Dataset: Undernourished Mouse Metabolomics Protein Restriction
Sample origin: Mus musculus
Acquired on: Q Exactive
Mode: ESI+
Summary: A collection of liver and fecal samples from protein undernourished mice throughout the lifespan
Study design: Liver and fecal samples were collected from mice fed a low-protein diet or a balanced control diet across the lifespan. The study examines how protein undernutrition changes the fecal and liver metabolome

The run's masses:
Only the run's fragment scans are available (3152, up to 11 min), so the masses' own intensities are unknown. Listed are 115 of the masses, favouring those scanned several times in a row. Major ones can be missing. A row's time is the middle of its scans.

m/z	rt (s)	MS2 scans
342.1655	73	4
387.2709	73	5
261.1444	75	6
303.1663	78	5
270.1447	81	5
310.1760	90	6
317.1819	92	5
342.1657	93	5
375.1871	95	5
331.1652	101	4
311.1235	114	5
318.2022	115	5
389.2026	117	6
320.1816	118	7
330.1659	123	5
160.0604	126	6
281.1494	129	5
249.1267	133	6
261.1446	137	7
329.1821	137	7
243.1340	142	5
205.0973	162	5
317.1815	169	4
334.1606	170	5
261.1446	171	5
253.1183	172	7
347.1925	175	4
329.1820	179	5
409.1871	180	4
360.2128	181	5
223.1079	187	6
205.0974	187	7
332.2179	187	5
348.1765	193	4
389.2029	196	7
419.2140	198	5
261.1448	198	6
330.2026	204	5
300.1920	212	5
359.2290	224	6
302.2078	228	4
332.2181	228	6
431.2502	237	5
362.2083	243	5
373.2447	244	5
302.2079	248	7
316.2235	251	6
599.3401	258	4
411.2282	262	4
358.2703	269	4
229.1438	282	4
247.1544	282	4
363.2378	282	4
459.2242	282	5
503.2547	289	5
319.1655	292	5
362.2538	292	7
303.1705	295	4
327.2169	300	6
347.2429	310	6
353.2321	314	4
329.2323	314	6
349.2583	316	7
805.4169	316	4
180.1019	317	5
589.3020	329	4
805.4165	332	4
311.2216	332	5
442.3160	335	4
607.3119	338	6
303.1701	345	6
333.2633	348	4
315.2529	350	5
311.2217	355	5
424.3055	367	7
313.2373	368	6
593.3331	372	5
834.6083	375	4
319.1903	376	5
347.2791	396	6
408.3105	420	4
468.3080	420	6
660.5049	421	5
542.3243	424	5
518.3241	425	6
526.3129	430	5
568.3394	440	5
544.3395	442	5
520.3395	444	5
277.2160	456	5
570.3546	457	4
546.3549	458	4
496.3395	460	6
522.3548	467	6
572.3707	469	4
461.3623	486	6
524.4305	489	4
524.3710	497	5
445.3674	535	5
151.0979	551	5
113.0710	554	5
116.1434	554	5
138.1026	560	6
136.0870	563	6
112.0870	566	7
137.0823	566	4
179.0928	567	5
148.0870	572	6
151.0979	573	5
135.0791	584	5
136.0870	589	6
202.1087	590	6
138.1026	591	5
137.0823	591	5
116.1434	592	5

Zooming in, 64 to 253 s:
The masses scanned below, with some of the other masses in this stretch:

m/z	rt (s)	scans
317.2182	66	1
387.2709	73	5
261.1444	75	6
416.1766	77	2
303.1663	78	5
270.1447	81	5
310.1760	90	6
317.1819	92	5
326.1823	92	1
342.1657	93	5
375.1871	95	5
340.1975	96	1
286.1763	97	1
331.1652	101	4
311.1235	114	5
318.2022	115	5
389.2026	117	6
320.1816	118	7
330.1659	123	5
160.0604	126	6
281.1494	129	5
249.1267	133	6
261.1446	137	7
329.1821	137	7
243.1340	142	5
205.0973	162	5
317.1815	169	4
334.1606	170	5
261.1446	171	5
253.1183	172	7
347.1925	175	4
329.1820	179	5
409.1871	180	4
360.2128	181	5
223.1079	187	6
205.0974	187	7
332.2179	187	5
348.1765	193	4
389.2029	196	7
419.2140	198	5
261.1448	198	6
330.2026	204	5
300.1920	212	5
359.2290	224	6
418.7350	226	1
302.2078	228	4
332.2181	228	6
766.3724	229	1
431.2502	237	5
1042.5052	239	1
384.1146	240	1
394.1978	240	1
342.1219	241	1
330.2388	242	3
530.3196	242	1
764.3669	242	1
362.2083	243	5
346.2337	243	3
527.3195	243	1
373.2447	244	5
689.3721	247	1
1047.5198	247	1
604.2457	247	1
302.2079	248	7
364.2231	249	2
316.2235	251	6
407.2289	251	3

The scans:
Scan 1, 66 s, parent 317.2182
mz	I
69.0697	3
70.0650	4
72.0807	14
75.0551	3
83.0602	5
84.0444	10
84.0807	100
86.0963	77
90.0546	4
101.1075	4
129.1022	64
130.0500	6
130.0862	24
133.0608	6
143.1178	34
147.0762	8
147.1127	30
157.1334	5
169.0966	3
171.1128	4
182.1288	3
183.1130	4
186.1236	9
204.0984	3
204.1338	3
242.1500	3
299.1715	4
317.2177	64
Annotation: Ion C14H29N4O4+, likely [M+H]+ of C14H28N4O4; structure open. Class: Polypeptides.
Annotated peaks:
- m/z 70.0650 C4H8N+
- m/z 72.0807 C4H10N+
- m/z 83.0602 C4H7N2+
- m/z 84.0444 C4H6NO+
- m/z 84.0807 C5H10N+
- m/z 86.0963 C5H12N+
- m/z 90.0546 C3H8NO2+
- m/z 129.1022 C6H13N2O+ loss of C8H16N2O3
- m/z 130.0500 C5H8NO3+ loss of C9H21N3O
- m/z 130.0862 C6H12NO2+ loss of C8H17N3O2
- m/z 133.0608 C4H9N2O3+ loss of C10H20N2O
- m/z 143.1178 C7H15N2O+ loss of C7H14N2O3
- m/z 147.0762 C5H11N2O3+ loss of C9H18N2O
- m/z 147.1127 C6H15N2O2+ loss of C8H14N2O2
- m/z 157.1334 C8H17N2O+ loss of C6H12N2O3
- m/z 183.1130 C9H15N2O2+ loss of C5H14N2O2
- m/z 186.1236 C8H16N3O2+ loss of C6H13NO2
- m/z 317.2177 C14H29N4O4+ (precursor)
Structure candidates for C14H28N4O4 [M+H]+, most likely first:
- leucylglycyllysine, CC(C)CC(N)C(=O)NCC(=O)NC(CCCCN)C(=O)O (0.09)
- isoleucylglycyllysine, CCC(C)C(N)C(=O)NCC(=O)NC(CCCCN)C(=O)O (0.07)
- glycylisoleucyllysine, CCC(C)C(NC(=O)CN)C(=O)NC(CCCCN)C(=O)O (0.04)
- none of these (0.80)

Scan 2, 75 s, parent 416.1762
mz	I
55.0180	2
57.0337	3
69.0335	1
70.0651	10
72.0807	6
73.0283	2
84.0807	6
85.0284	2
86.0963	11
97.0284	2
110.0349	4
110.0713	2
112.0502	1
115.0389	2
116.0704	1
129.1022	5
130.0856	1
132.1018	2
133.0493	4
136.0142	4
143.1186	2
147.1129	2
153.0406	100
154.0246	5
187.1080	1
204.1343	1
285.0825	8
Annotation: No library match. No confident formula. By mass alone: 86.0963 C5H12N+, 84.0807 C5H10N+, 72.0807 C4H10N+, 70.0651 C4H8N+.

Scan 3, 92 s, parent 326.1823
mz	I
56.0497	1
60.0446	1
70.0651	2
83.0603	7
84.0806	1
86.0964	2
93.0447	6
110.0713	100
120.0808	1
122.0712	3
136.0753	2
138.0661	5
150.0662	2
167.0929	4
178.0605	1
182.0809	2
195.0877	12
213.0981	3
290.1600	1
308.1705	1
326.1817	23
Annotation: Ion C14H24N5O4+, likely [M+H]+ of C14H23N5O4; structure open. Class: Polypeptides.
Annotated peaks:
- m/z 83.0603 C4H7N2+
- m/z 93.0447 C5H5N2+
- m/z 110.0713 C5H8N3+
- m/z 138.0661 C6H8N3O+ loss of C8H16N2O3
- m/z 195.0877 C8H11N4O2+ loss of C6H13NO2
- m/z 326.1817 C14H24N5O4+ (precursor)
Structure candidates for C14H23N5O4 [M+H]+, most likely first:
- CC(C)CC(NC(=O)CNC(=O)C(N)Cc1cnc[nH]1)C(=O)O (0.06)
- CCC(C)C(NC(=O)CNC(=O)C(N)Cc1cnc[nH]1)C(=O)O (0.05)
- none of these (0.89)

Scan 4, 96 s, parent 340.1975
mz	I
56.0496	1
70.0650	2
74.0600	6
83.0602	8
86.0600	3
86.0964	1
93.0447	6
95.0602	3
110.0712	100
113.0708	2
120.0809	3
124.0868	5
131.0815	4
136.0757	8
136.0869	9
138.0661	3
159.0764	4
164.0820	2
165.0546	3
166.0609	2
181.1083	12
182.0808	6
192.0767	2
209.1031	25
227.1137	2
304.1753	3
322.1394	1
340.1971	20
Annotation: Tentatively CC(C)CC(N)C(=O)NC(Cc1cnc[nH]1)C(=O)NC(C)C(=O)O or a related isomer (C15H25N5O4, [M+H]+). Class: Polypeptides.
Annotated peaks:
- m/z 74.0600 C3H8NO+
- m/z 83.0602 C4H7N2+
- m/z 93.0447 C5H5N2+
- m/z 110.0712 C5H8N3+
- m/z 124.0868 C6H10N3+
- m/z 136.0757 C8H10NO+
- m/z 136.0869 C7H10N3+
- m/z 181.1083 C8H13N4O+ loss of C7H13NO3
- m/z 182.0808 C9H12NO3+ loss of C6H14N4O
- m/z 209.1031 C9H13N4O2+ loss of C6H13NO2
- m/z 340.1971 C15H26N5O4+ (precursor)

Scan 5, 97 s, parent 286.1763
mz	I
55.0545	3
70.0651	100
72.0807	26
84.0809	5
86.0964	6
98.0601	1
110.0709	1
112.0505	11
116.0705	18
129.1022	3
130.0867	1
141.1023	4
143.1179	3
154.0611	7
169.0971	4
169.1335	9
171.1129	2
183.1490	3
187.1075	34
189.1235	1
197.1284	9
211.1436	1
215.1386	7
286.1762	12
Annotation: Tentatively Val-Pro-Ala, CC(NC(=O)C1CCCN1C(=O)C(N)C(C)C)C(=O)O or a related isomer (C13H23N3O4, [M+H]+).
Annotated peaks:
- m/z 70.0651 C4H8N+
- m/z 72.0807 C4H10N+
- m/z 84.0809 C5H10N+
- m/z 86.0964 C5H12N+
- m/z 112.0505 C4H6N3O+ loss of C9H18O3
- m/z 116.0705 C5H10NO2+ loss of C8H14N2O2
- m/z 154.0611 C6H8N3O2+ loss of C7H16O2
- m/z 169.0971 C8H13N2O2+ loss of C5H11NO2
- m/z 169.1335 C9H17N2O+ loss of C4H7NO3
- m/z 187.1075 C8H15N2O3+ loss of C5H9NO
- m/z 197.1284 C10H17N2O2+ loss of C3H7NO2
- m/z 215.1386 C10H19N2O3+ loss of C3H5NO
- m/z 286.1762 C13H24N3O4+ (precursor)

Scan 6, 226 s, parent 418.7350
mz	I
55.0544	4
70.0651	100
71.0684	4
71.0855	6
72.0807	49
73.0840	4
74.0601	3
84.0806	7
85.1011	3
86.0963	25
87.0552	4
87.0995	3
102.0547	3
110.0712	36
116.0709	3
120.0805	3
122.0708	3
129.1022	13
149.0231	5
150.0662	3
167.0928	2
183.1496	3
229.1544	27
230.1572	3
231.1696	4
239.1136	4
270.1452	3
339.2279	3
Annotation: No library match. No confident formula. By mass alone: 129.1022 C6H13N2O+, 110.0712 C5H8N3+, 86.0963 C5H12N+, 84.0806 C5H10N+, 72.0807 C4H10N+, 71.0855 C5H11+, 70.0651 C4H8N+. Possible markers: 110.0712 (histidine immonium), 86.0963 (leucine or isoleucine immonium), 70.0651 (proline immonium).

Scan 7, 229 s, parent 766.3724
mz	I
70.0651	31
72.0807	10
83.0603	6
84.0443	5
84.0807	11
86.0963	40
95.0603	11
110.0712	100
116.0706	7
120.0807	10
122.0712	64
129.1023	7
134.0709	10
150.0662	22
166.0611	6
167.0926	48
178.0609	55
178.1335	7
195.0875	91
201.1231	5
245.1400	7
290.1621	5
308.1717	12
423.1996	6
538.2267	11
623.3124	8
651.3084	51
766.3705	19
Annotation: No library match. No confident formula. By mass alone: 167.0926 C7H11N4O+, 134.0709 C7H8N3+, 129.1023 C6H13N2O+, 122.0712 C6H8N3+, 120.0807 C8H10N+, 116.0706 C5H10NO2+, 110.0712 C5H8N3+, 95.0603 C5H7N2+, 86.0963 C5H12N+, 84.0807 C5H10N+, 83.0603 C4H7N2+, 72.0807 C4H10N+, 70.0651 C4H8N+. Possible markers: 110.0712 (histidine immonium), 86.0963 (leucine or isoleucine immonium), 70.0651 (proline immonium).

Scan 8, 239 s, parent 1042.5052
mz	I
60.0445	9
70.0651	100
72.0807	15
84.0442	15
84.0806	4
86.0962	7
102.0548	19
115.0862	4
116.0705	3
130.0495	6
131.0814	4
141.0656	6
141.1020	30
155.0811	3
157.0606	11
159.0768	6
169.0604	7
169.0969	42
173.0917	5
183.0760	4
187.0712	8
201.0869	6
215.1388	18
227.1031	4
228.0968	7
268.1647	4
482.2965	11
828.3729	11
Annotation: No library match. No confident formula. By mass alone: 173.0917 C7H13N2O3+, 169.0969 C8H13N2O2+, 169.0604 C7H9N2O3+, 159.0768 C6H11N2O3+, 157.0606 C6H9N2O3+, 141.1020 C7H13N2O+, 141.0656 C6H9N2O2+, 130.0495 C5H8NO3+, 102.0548 C4H8NO2+, 86.0962 C5H12N+, 84.0442 C4H6NO+, 72.0807 C4H10N+, 70.0651 C4H8N+, 60.0445 C2H6NO+. Possible markers: 70.0651 (proline immonium).

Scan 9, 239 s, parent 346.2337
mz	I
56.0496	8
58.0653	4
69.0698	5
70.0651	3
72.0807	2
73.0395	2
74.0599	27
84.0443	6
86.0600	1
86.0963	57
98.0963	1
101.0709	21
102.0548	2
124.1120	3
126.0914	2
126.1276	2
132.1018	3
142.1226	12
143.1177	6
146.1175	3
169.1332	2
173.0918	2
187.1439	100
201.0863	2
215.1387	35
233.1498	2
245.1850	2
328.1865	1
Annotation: Ion C16H32N3O5+, likely [M+H]+ of C16H31N3O5; structure open. Class: Polypeptides.
Annotated peaks:
- m/z 56.0496 C3H6N+
- m/z 58.0653 C3H8N+
- m/z 69.0698 C5H9+
- m/z 74.0599 C3H8NO+
- m/z 84.0443 C4H6NO+
- m/z 86.0963 C5H12N+
- m/z 101.0709 C4H9N2O+
- m/z 142.1226 C8H16NO+
- m/z 143.1177 C7H15N2O+
- m/z 187.1439 C9H19N2O2+ loss of C7H13NO3
- m/z 215.1387 C10H19N2O3+ loss of C6H13NO2
Structure candidates for C16H31N3O5 [M+H]+, most likely first:
- Thr-Ile-Ile, CCC(C)C(NC(=O)C(NC(=O)C(N)C(C)O)C(C)CC)C(=O)O (0.13)
- Thr-Ile-Leu, CCC(C)C(NC(=O)C(N)C(C)O)C(=O)NC(CC(C)C)C(=O)O (0.07)
- Thr-Leu-Ile, CCC(C)C(NC(=O)C(CC(C)C)NC(=O)C(N)C(C)O)C(=O)O (0.05)
- none of these (0.75)

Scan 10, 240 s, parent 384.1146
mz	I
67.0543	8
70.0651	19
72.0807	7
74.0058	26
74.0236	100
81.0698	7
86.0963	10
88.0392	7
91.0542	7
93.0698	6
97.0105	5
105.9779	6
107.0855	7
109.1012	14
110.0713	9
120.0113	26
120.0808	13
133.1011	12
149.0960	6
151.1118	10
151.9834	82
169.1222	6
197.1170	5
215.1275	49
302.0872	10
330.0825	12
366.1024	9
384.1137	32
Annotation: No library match. Formula candidates: C14H26NO7S2+ 0.84. Top candidate: [M+H]+ of C14H25NO7S2. Assuming C14H26NO7S2+: fragments: 366.1024 C14H24NO6S2+, 330.0825 C14H20NO4S2+, 302.0872 C13H20NO3S2+, 215.1275 C11H19O4+, 197.1170 C11H17O3+, 169.1222 C10H17O2+, 151.1118 C10H15O+, 149.0960 C10H13O+, 133.1011 C10H13+, 120.0808 C8H10N+, 120.0113 C3H6NO2S+, 109.1012 C8H13+, 107.0855 C8H11+, 97.0105 C5H5S+, 93.0698 C7H9+, 91.0542 C7H7+, 88.0392 C3H6NO2+, 86.0963 C5H12N+, 81.0698 C6H9+, 74.0236 C2H4NO2+, 74.0058 C2H4NS+, 72.0807 C4H10N+, 70.0651 C4H8N+, 67.0543 C5H7+. Losses from the precursor: 3 H2O to 330.0825.

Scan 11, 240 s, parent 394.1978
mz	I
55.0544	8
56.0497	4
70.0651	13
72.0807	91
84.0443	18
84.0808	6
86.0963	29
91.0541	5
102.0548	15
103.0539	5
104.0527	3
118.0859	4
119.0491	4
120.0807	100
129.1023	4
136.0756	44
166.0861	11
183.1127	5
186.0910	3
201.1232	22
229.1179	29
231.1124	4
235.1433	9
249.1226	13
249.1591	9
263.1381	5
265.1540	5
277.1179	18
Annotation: Ion C19H28N3O6+, likely [M+H]+ of C19H27N3O6; structure open.
Annotated peaks:
- m/z 55.0544 C4H7+
- m/z 70.0651 C4H8N+
- m/z 72.0807 C4H10N+
- m/z 84.0443 C4H6NO+
- m/z 84.0808 C5H10N+
- m/z 86.0963 C5H12N+
- m/z 91.0541 C7H7+
- m/z 102.0548 C4H8NO2+
- m/z 103.0539 C8H7+
- m/z 120.0807 C8H10N+
- m/z 136.0756 C8H10NO+
- m/z 166.0861 C9H12NO2+
- m/z 183.1127 C9H15N2O2+
- m/z 201.1232 C9H17N2O3+ loss of C10H11NO3
- m/z 229.1179 C10H17N2O4+ loss of C9H11NO2
- m/z 231.1124 C13H15N2O2+ loss of C6H13NO4
- m/z 235.1433 C13H19N2O2+ loss of C6H9NO4
- m/z 249.1226 C13H17N2O3+ loss of C6H11NO3
- m/z 249.1591 C14H21N2O2+ loss of C5H7NO4
- m/z 263.1381 C14H19N2O3+ loss of C5H9NO3
- m/z 265.1540 C14H21N2O3+ loss of C5H7NO3
- m/z 277.1179 C14H17N2O4+ loss of C5H11NO2
Structure candidates for C19H27N3O6 [M+H]+, most likely first:
- Phe-Glu-Val, CC(C)C(NC(=O)C(CCC(=O)O)NC(=O)C(N)Cc1ccccc1)C(=O)O (0.24)
- Glu-Phe-Val, CC(C)C(NC(=O)C(Cc1ccccc1)NC(=O)C(N)CCC(=O)O)C(=O)O (0.08)
- none of these (0.68)

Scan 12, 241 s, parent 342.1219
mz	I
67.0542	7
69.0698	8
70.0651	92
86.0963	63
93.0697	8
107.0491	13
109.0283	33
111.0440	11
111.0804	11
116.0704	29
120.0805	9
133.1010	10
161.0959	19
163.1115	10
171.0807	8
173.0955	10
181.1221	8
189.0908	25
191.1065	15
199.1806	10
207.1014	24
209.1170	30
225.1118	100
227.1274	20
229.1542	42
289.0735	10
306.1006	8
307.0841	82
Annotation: Tentative composition C12H24NO8S+.
Annotated peaks:
- m/z 67.0542 C5H7+
- m/z 69.0698 C5H9+
- m/z 93.0697 C7H9+
- m/z 107.0491 C7H7O+
- m/z 109.0283 C6H5O2+
- m/z 111.0440 C6H7O2+
- m/z 111.0804 C7H11O+
- m/z 133.1010 C10H13+
- m/z 161.0959 C11H13O+
- m/z 163.1115 C11H15O+
- m/z 171.0807 C12H11O+
- m/z 173.0955 C12H13O+
- m/z 181.1221 C11H17O2+
- m/z 289.0735 C12H17O6S+ loss of 2 H2O + NH3
- m/z 306.1006 C12H20NO6S+ loss of 2 H2O
- m/z 307.0841 C12H19O7S+ loss of H2O + NH3

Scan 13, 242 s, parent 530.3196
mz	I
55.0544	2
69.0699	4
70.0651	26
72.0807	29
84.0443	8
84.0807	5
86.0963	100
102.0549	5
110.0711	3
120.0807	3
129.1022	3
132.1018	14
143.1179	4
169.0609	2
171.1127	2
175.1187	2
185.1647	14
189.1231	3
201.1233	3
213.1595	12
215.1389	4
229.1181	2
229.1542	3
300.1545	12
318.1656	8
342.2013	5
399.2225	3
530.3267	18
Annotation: Ion C24H44N5O8+, likely [M+H]+ of C24H43N5O8; structure open.
Annotated peaks:
- m/z 69.0699 C5H9+
- m/z 70.0651 C4H8N+
- m/z 72.0807 C4H10N+
- m/z 84.0443 C4H6NO+
- m/z 84.0807 C5H10N+
- m/z 86.0963 C5H12N+
- m/z 102.0549 C4H8NO2+
- m/z 132.1018 C6H14NO2+
- m/z 143.1179 C7H15N2O+
- m/z 185.1647 C10H21N2O+
- m/z 213.1595 C11H21N2O2+
- m/z 215.1389 C10H19N2O3+
- m/z 300.1545 C13H22N3O5+
- m/z 318.1656 C13H24N3O6+
- m/z 342.2013 C16H28N3O5+ loss of C8H16N2O3

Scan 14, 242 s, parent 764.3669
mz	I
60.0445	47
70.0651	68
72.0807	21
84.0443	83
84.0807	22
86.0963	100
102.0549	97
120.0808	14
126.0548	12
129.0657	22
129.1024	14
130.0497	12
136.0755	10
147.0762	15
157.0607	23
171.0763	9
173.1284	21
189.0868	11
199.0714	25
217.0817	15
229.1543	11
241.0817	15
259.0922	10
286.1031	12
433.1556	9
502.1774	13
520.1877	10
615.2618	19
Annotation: Ion C31H54N7O15+, likely [M+H]+ of C31H53N7O15; structure open.
Annotated peaks:
- m/z 60.0445 C2H6NO+
- m/z 70.0651 C4H8N+
- m/z 72.0807 C4H10N+
- m/z 84.0443 C4H6NO+
- m/z 84.0807 C5H10N+
- m/z 86.0963 C5H12N+
- m/z 102.0549 C4H8NO2+
- m/z 120.0808 C8H10N+
- m/z 126.0548 C6H8NO2+
- m/z 129.0657 C5H9N2O2+
- m/z 129.1024 C6H13N2O+
- m/z 130.0497 C5H8NO3+
- m/z 136.0755 C8H10NO+
- m/z 147.0762 C5H11N2O3+
- m/z 157.0607 C6H9N2O3+
- m/z 171.0763 C7H11N2O3+
- m/z 173.1284 C8H17N2O2+
- m/z 189.0868 C7H13N2O4+
- m/z 199.0714 C8H11N2O4+
- m/z 217.0817 C8H13N2O5+
- m/z 229.1543 C11H21N2O3+
- m/z 241.0817 C10H13N2O5+
- m/z 259.0922 C10H15N2O6+
- m/z 286.1031 C11H16N3O6+
- m/z 520.1877 C19H30N5O12+

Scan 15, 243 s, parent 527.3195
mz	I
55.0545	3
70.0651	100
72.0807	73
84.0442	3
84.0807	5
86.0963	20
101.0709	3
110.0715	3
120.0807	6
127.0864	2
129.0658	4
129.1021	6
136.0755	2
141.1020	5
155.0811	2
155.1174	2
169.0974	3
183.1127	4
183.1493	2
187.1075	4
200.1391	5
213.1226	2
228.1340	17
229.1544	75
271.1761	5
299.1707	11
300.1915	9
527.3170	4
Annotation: Ion C24H43N6O7+, likely [M+H]+ of C24H42N6O7; structure open.
Annotated peaks:
- m/z 70.0651 C4H8N+
- m/z 72.0807 C4H10N+
- m/z 84.0807 C5H10N+
- m/z 86.0963 C5H12N+
- m/z 120.0807 C8H10N+
- m/z 129.0658 C5H9N2O2+
- m/z 129.1021 C6H13N2O+
- m/z 141.1020 C7H13N2O+
- m/z 200.1391 C9H18N3O2+
- m/z 228.1340 C10H18N3O3+
- m/z 229.1544 C11H21N2O3+
- m/z 271.1761 C12H23N4O3+
- m/z 299.1707 C13H23N4O4+
- m/z 300.1915 C14H26N3O4+
- m/z 527.3170 C24H43N6O7+ (precursor)

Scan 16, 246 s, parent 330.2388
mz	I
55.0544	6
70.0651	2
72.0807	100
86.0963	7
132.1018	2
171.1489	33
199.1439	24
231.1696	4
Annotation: Ion C16H32N3O4+, likely [M+H]+ of C16H31N3O4; structure open.
Annotated peaks:
- m/z 55.0544 C4H7+
- m/z 72.0807 C4H10N+
- m/z 86.0963 C5H12N+
- m/z 171.1489 C9H19N2O+ loss of C7H13NO3
- m/z 199.1439 C10H19N2O2+ loss of C6H13NO2
- m/z 231.1696 C11H23N2O3+ loss of C5H9NO
Structure candidates for C16H31N3O4 [M+H]+, most likely first:
- Val-Val-Leu, CC(C)CC(NC(=O)C(NC(=O)C(N)C(C)C)C(C)C)C(=O)O (0.29)
- Val-Val-Ile, CCC(C)C(NC(=O)C(NC(=O)C(N)C(C)C)C(C)C)C(=O)O (0.18)
- none of these (0.53)

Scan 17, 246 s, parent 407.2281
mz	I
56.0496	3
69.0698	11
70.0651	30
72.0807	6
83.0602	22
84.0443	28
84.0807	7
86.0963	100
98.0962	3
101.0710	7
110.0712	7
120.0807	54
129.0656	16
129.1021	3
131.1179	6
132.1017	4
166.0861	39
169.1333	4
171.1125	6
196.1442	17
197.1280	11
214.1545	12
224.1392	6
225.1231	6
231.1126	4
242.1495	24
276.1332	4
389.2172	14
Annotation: Tentatively Gln-Leu-Phe, CC(C)CC(NC(=O)C(N)CCC(N)=O)C(=O)NC(Cc1ccccc1)C(=O)O or a related isomer (C20H30N4O5, [M+H]+). Class: Polypeptides.
Annotated peaks:
- m/z 69.0698 C5H9+
- m/z 70.0651 C4H8N+
- m/z 72.0807 C4H10N+
- m/z 83.0602 C4H7N2+
- m/z 84.0443 C4H6NO+
- m/z 84.0807 C5H10N+
- m/z 86.0963 C5H12N+
- m/z 101.0710 C4H9N2O+
- m/z 110.0712 C5H8N3+
- m/z 120.0807 C8H10N+
- m/z 129.0656 C5H9N2O2+
- m/z 131.1179 C6H15N2O+
- m/z 166.0861 C9H12NO2+
- m/z 171.1125 C8H15N2O2+
- m/z 196.1442 C10H18N3O+
- m/z 197.1280 C10H17N2O2+
- m/z 214.1545 C10H20N3O2+ loss of C10H11NO3
- m/z 224.1392 C11H18N3O2+ loss of C9H13NO3
- m/z 225.1231 C11H17N2O3+ loss of C9H14N2O2
- m/z 231.1126 C13H15N2O2+ loss of C7H16N2O3
- m/z 242.1495 C11H20N3O3+ loss of C9H11NO2
- m/z 389.2172 C20H29N4O4+ loss of H2O
Structure candidates for C20H30N4O5 [M+H]+, most likely first:
- Gln-Leu-Phe, CC(C)CC(NC(=O)C(N)CCC(N)=O)C(=O)NC(Cc1ccccc1)C(=O)O (0.22)
- Gln-Ile-Phe, CCC(C)C(NC(=O)C(N)CCC(N)=O)C(=O)NC(Cc1ccccc1)C(=O)O (0.07)
- none of these (0.71)

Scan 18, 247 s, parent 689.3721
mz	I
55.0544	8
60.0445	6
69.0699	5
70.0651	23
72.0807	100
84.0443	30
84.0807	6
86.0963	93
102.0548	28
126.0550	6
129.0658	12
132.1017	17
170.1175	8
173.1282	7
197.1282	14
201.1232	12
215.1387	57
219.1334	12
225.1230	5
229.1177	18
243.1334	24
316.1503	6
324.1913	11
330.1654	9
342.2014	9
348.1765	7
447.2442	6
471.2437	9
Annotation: Ion C30H53N6O12+, likely [M+H]+ of C30H52N6O12; structure open. Class: Carboxylic acids and derivatives.
Annotated peaks:
- m/z 55.0544 C4H7+
- m/z 60.0445 C2H6NO+
- m/z 69.0699 C5H9+
- m/z 70.0651 C4H8N+
- m/z 72.0807 C4H10N+
- m/z 84.0443 C4H6NO+
- m/z 84.0807 C5H10N+
- m/z 86.0963 C5H12N+
- m/z 102.0548 C4H8NO2+
- m/z 126.0550 C6H8NO2+
- m/z 129.0658 C5H9N2O2+
- m/z 132.1017 C6H14NO2+
- m/z 170.1175 C9H16NO2+
- m/z 173.1282 C8H17N2O2+
- m/z 197.1282 C10H17N2O2+
- m/z 201.1232 C9H17N2O3+
- m/z 215.1387 C10H19N2O3+
- m/z 219.1334 C9H19N2O4+
- m/z 225.1230 C11H17N2O3+
- m/z 229.1177 C10H17N2O4+
- m/z 243.1334 C11H19N2O4+
- m/z 316.1503 C13H22N3O6+
- m/z 324.1913 C16H26N3O4+
- m/z 330.1654 C14H24N3O6+
- m/z 342.2014 C16H28N3O5+
- m/z 348.1765 C14H26N3O7+

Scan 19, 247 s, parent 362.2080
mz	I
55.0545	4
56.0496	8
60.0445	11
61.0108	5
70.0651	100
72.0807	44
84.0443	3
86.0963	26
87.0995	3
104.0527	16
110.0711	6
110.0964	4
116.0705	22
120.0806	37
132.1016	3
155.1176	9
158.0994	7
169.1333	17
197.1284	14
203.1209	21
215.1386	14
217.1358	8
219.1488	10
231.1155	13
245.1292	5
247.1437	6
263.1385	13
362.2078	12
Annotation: Ion C19H28N3O4+, likely [M+H]+ of C19H27N3O4; structure open.
Annotated peaks:
- m/z 55.0545 C4H7+
- m/z 56.0496 C3H6N+
- m/z 60.0445 C2H6NO+
- m/z 70.0651 C4H8N+
- m/z 72.0807 C4H10N+
- m/z 86.0963 C5H12N+
- m/z 110.0711 C5H8N3+
- m/z 110.0964 C7H12N+
- m/z 116.0705 C5H10NO2+
- m/z 120.0806 C8H10N+
- m/z 155.1176 C8H15N2O+
- m/z 169.1333 C9H17N2O+ loss of C10H11NO3
- m/z 197.1284 C10H17N2O2+ loss of C9H11NO2
- m/z 215.1386 C10H19N2O3+ loss of C9H9NO
- m/z 219.1488 C13H19N2O+ loss of C6H9NO3
- m/z 245.1292 C14H17N2O2+ loss of C5H11NO2
- m/z 247.1437 C14H19N2O2+ loss of C5H9NO2
- m/z 263.1385 C14H19N2O3+ loss of C5H9NO
- m/z 362.2078 C19H28N3O4+ (precursor)
Structure candidates for C19H27N3O4 [M+H]+, most likely first:
- Pro-Phe-Val, CC(C)C(NC(=O)C(Cc1ccccc1)NC(=O)C1CCCN1)C(=O)O (0.09)
- Phe-Pro-Val, CC(C)C(NC(=O)C1CCCN1C(=O)C(N)Cc1ccccc1)C(=O)O (0.03)
- none of these (0.88)

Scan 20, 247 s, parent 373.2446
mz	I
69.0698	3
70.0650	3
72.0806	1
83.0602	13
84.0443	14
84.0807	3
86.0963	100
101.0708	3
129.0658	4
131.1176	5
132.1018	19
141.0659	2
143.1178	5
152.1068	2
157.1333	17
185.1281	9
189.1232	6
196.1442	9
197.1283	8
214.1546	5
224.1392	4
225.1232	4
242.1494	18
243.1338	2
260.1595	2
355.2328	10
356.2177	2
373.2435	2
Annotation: Tentatively Gln-Leu-Ile, CCC(C)C(NC(=O)C(CC(C)C)NC(=O)C(N)CCC(N)=O)C(=O)O or a related isomer (C17H32N4O5, [M+H]+). Class: Carboxylic acids and derivatives.
Annotated peaks:
- m/z 83.0602 C4H7N2+
- m/z 84.0443 C4H6NO+
- m/z 86.0963 C5H12N+
- m/z 129.0658 C5H9N2O2+
- m/z 131.1176 C6H15N2O+
- m/z 132.1018 C6H14NO2+
- m/z 143.1178 C7H15N2O+
- m/z 157.1333 C8H17N2O+
- m/z 185.1281 C9H17N2O2+ loss of C8H16N2O3
- m/z 189.1232 C8H17N2O3+ loss of C9H16N2O2
- m/z 196.1442 C10H18N3O+ loss of C7H15NO4
- m/z 197.1283 C10H17N2O2+ loss of C7H16N2O3
- m/z 214.1546 C10H20N3O2+ loss of C7H13NO3
- m/z 224.1392 C11H18N3O2+ loss of C6H15NO3
- m/z 242.1494 C11H20N3O3+ loss of C6H13NO2
- m/z 355.2328 C17H31N4O4+ loss of H2O
- m/z 373.2435 C17H33N4O5+ (precursor)

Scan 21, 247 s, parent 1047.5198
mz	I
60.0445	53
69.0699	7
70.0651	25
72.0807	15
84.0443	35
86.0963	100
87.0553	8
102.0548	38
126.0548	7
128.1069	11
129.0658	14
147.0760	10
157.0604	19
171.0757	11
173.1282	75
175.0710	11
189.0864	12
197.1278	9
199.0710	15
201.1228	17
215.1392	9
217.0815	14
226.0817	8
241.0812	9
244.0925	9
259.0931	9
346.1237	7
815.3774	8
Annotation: Tentative composition C48H75N10O14S+. Another ion of the same compound would help confirm this.
Annotated peaks:
- m/z 60.0445 C2H6NO+
- m/z 69.0699 C5H9+
- m/z 70.0651 C4H8N+
- m/z 72.0807 C4H10N+
- m/z 84.0443 C4H6NO+
- m/z 86.0963 C5H12N+
- m/z 87.0553 C3H7N2O+
- m/z 102.0548 C4H8NO2+
- m/z 126.0548 C6H8NO2+
- m/z 128.1069 C7H14NO+
- m/z 129.0658 C5H9N2O2+
- m/z 147.0760 C5H11N2O3+
- m/z 157.0604 C6H9N2O3+
- m/z 171.0757 C7H11N2O3+
- m/z 173.1282 C8H17N2O2+
- m/z 175.0710 C6H11N2O4+
- m/z 189.0864 C7H13N2O4+
- m/z 197.1278 C10H17N2O2+
- m/z 201.1228 C9H17N2O3+
- m/z 215.1392 C10H19N2O3+
- m/z 241.0812 C10H13N2O5+

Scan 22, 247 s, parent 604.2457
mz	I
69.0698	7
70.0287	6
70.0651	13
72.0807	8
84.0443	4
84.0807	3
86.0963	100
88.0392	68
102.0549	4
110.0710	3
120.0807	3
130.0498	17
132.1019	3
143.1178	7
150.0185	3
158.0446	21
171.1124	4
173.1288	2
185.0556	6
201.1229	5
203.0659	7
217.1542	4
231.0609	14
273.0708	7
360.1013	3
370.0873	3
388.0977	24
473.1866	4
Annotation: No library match. Formula candidates: C24H38N5O13+ 0.28. By mass alone: 158.0446 C6H8NO4+, 143.1178 C7H15N2O+, 130.0498 C5H8NO3+, 88.0392 C3H6NO2+, 86.0963 C5H12N+, 72.0807 C4H10N+, 70.0651 C4H8N+, 70.0287 C3H4NO+, 69.0698 C5H9+. Possible markers: 86.0963 (leucine or isoleucine immonium).

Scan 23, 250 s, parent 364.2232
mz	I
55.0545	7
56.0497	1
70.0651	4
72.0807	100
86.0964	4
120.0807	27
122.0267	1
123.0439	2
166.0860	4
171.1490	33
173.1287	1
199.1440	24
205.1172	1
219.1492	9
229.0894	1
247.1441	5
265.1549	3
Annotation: Likely Val-Val-Phe, CC(C)C(N)C(=O)NC(C(=O)NC(Cc1ccccc1)C(=O)O)C(C)C or a close isomer (C19H29N3O4, [M+H]+). Class: Polypeptides.
Annotated peaks:
- m/z 55.0545 C4H7+
- m/z 72.0807 C4H10N+
- m/z 120.0807 C8H10N+
- m/z 166.0860 C9H12NO2+ loss of C10H18N2O2
- m/z 171.1490 C9H19N2O+ loss of C10H11NO3
- m/z 199.1440 C10H19N2O2+ loss of C9H11NO2
- m/z 219.1492 C13H19N2O+ loss of C6H11NO3
- m/z 247.1441 C14H19N2O2+ loss of C5H11NO2

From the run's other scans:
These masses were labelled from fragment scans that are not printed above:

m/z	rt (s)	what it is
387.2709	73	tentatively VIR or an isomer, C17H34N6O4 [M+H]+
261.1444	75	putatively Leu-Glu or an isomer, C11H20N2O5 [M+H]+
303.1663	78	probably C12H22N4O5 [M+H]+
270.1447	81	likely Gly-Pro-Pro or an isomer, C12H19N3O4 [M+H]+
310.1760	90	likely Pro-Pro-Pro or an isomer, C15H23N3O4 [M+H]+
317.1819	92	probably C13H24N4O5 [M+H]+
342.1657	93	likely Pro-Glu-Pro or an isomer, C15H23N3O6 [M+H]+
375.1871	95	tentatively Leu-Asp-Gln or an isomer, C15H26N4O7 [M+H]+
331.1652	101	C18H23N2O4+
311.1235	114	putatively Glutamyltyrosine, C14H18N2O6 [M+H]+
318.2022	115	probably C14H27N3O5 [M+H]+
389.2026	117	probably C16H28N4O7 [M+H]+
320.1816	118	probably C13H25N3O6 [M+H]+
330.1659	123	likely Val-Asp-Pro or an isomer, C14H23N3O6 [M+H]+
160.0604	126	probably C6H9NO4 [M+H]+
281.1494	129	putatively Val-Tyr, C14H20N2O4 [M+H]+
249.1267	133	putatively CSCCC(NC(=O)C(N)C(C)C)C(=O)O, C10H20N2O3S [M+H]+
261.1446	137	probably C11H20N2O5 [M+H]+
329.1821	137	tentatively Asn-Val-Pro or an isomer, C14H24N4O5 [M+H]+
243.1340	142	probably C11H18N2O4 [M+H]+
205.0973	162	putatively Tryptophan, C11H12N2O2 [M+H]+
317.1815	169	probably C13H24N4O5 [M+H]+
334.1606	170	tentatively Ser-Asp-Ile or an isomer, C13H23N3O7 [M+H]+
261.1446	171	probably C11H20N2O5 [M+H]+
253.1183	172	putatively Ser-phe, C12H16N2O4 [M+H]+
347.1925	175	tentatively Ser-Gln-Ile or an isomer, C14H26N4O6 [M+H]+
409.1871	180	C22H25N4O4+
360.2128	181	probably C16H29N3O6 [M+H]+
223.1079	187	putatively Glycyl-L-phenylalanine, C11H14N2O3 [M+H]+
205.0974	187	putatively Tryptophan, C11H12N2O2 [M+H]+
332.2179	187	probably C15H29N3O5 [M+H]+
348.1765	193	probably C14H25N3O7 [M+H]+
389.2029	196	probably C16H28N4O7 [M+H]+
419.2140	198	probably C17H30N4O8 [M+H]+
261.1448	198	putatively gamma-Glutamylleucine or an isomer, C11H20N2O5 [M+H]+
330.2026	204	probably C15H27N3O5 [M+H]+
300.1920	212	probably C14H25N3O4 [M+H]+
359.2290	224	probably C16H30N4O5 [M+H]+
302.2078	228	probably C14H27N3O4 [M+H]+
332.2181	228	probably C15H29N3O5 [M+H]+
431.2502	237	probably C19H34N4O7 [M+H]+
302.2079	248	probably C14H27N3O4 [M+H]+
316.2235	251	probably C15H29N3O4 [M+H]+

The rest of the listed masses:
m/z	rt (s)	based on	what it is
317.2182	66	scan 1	probably C14H28N4O4 [M+H]+
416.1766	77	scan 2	unlabelled
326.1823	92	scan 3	probably C14H23N5O4 [M+H]+
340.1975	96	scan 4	tentatively CC(C)CC(N)C(=O)NC(Cc1cnc[nH]1)C(=O)NC(C)C(=O)O or an isomer, C15H25N5O4 [M+H]+
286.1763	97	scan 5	tentatively Val-Pro-Ala or an isomer, C13H23N3O4 [M+H]+
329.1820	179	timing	probably [M+H-H2O]+ of the molecule that gives 347.1925 (tentatively Ser-Gln-Ile or an isomer)
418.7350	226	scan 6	unlabelled
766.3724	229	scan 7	unlabelled
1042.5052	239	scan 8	unlabelled
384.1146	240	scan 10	unlabelled
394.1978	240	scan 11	probably C19H27N3O6 [M+H]+
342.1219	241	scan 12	tentatively C12H24NO8S+
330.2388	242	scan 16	probably C16H31N3O4 [M+H]+
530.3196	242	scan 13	probably C24H43N5O8 [M+H]+
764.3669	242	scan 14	probably C31H53N7O15 [M+H]+
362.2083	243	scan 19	probably C19H27N3O4 [M+H]+
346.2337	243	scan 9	probably C16H31N3O5 [M+H]+
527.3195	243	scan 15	probably C24H42N6O7 [M+H]+
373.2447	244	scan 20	tentatively Gln-Leu-Ile or an isomer, C17H32N4O5 [M+H]+
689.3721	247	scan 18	probably C30H52N6O12 [M+H]+
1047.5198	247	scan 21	tentatively C48H75N10O14S+
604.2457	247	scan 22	unlabelled
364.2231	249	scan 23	likely Val-Val-Phe or an isomer, C19H29N3O4 [M+H]+
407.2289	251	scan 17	tentatively Gln-Leu-Phe or an isomer, C20H30N4O5 [M+H]+

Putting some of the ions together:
- At 175 s, 2 masses probably come from one molecule, tentatively Ser-Gln-Ile or an isomer (C14H26N4O6): 347.1925 [M+H]+ and 329.1820 [M+H-H2O]+.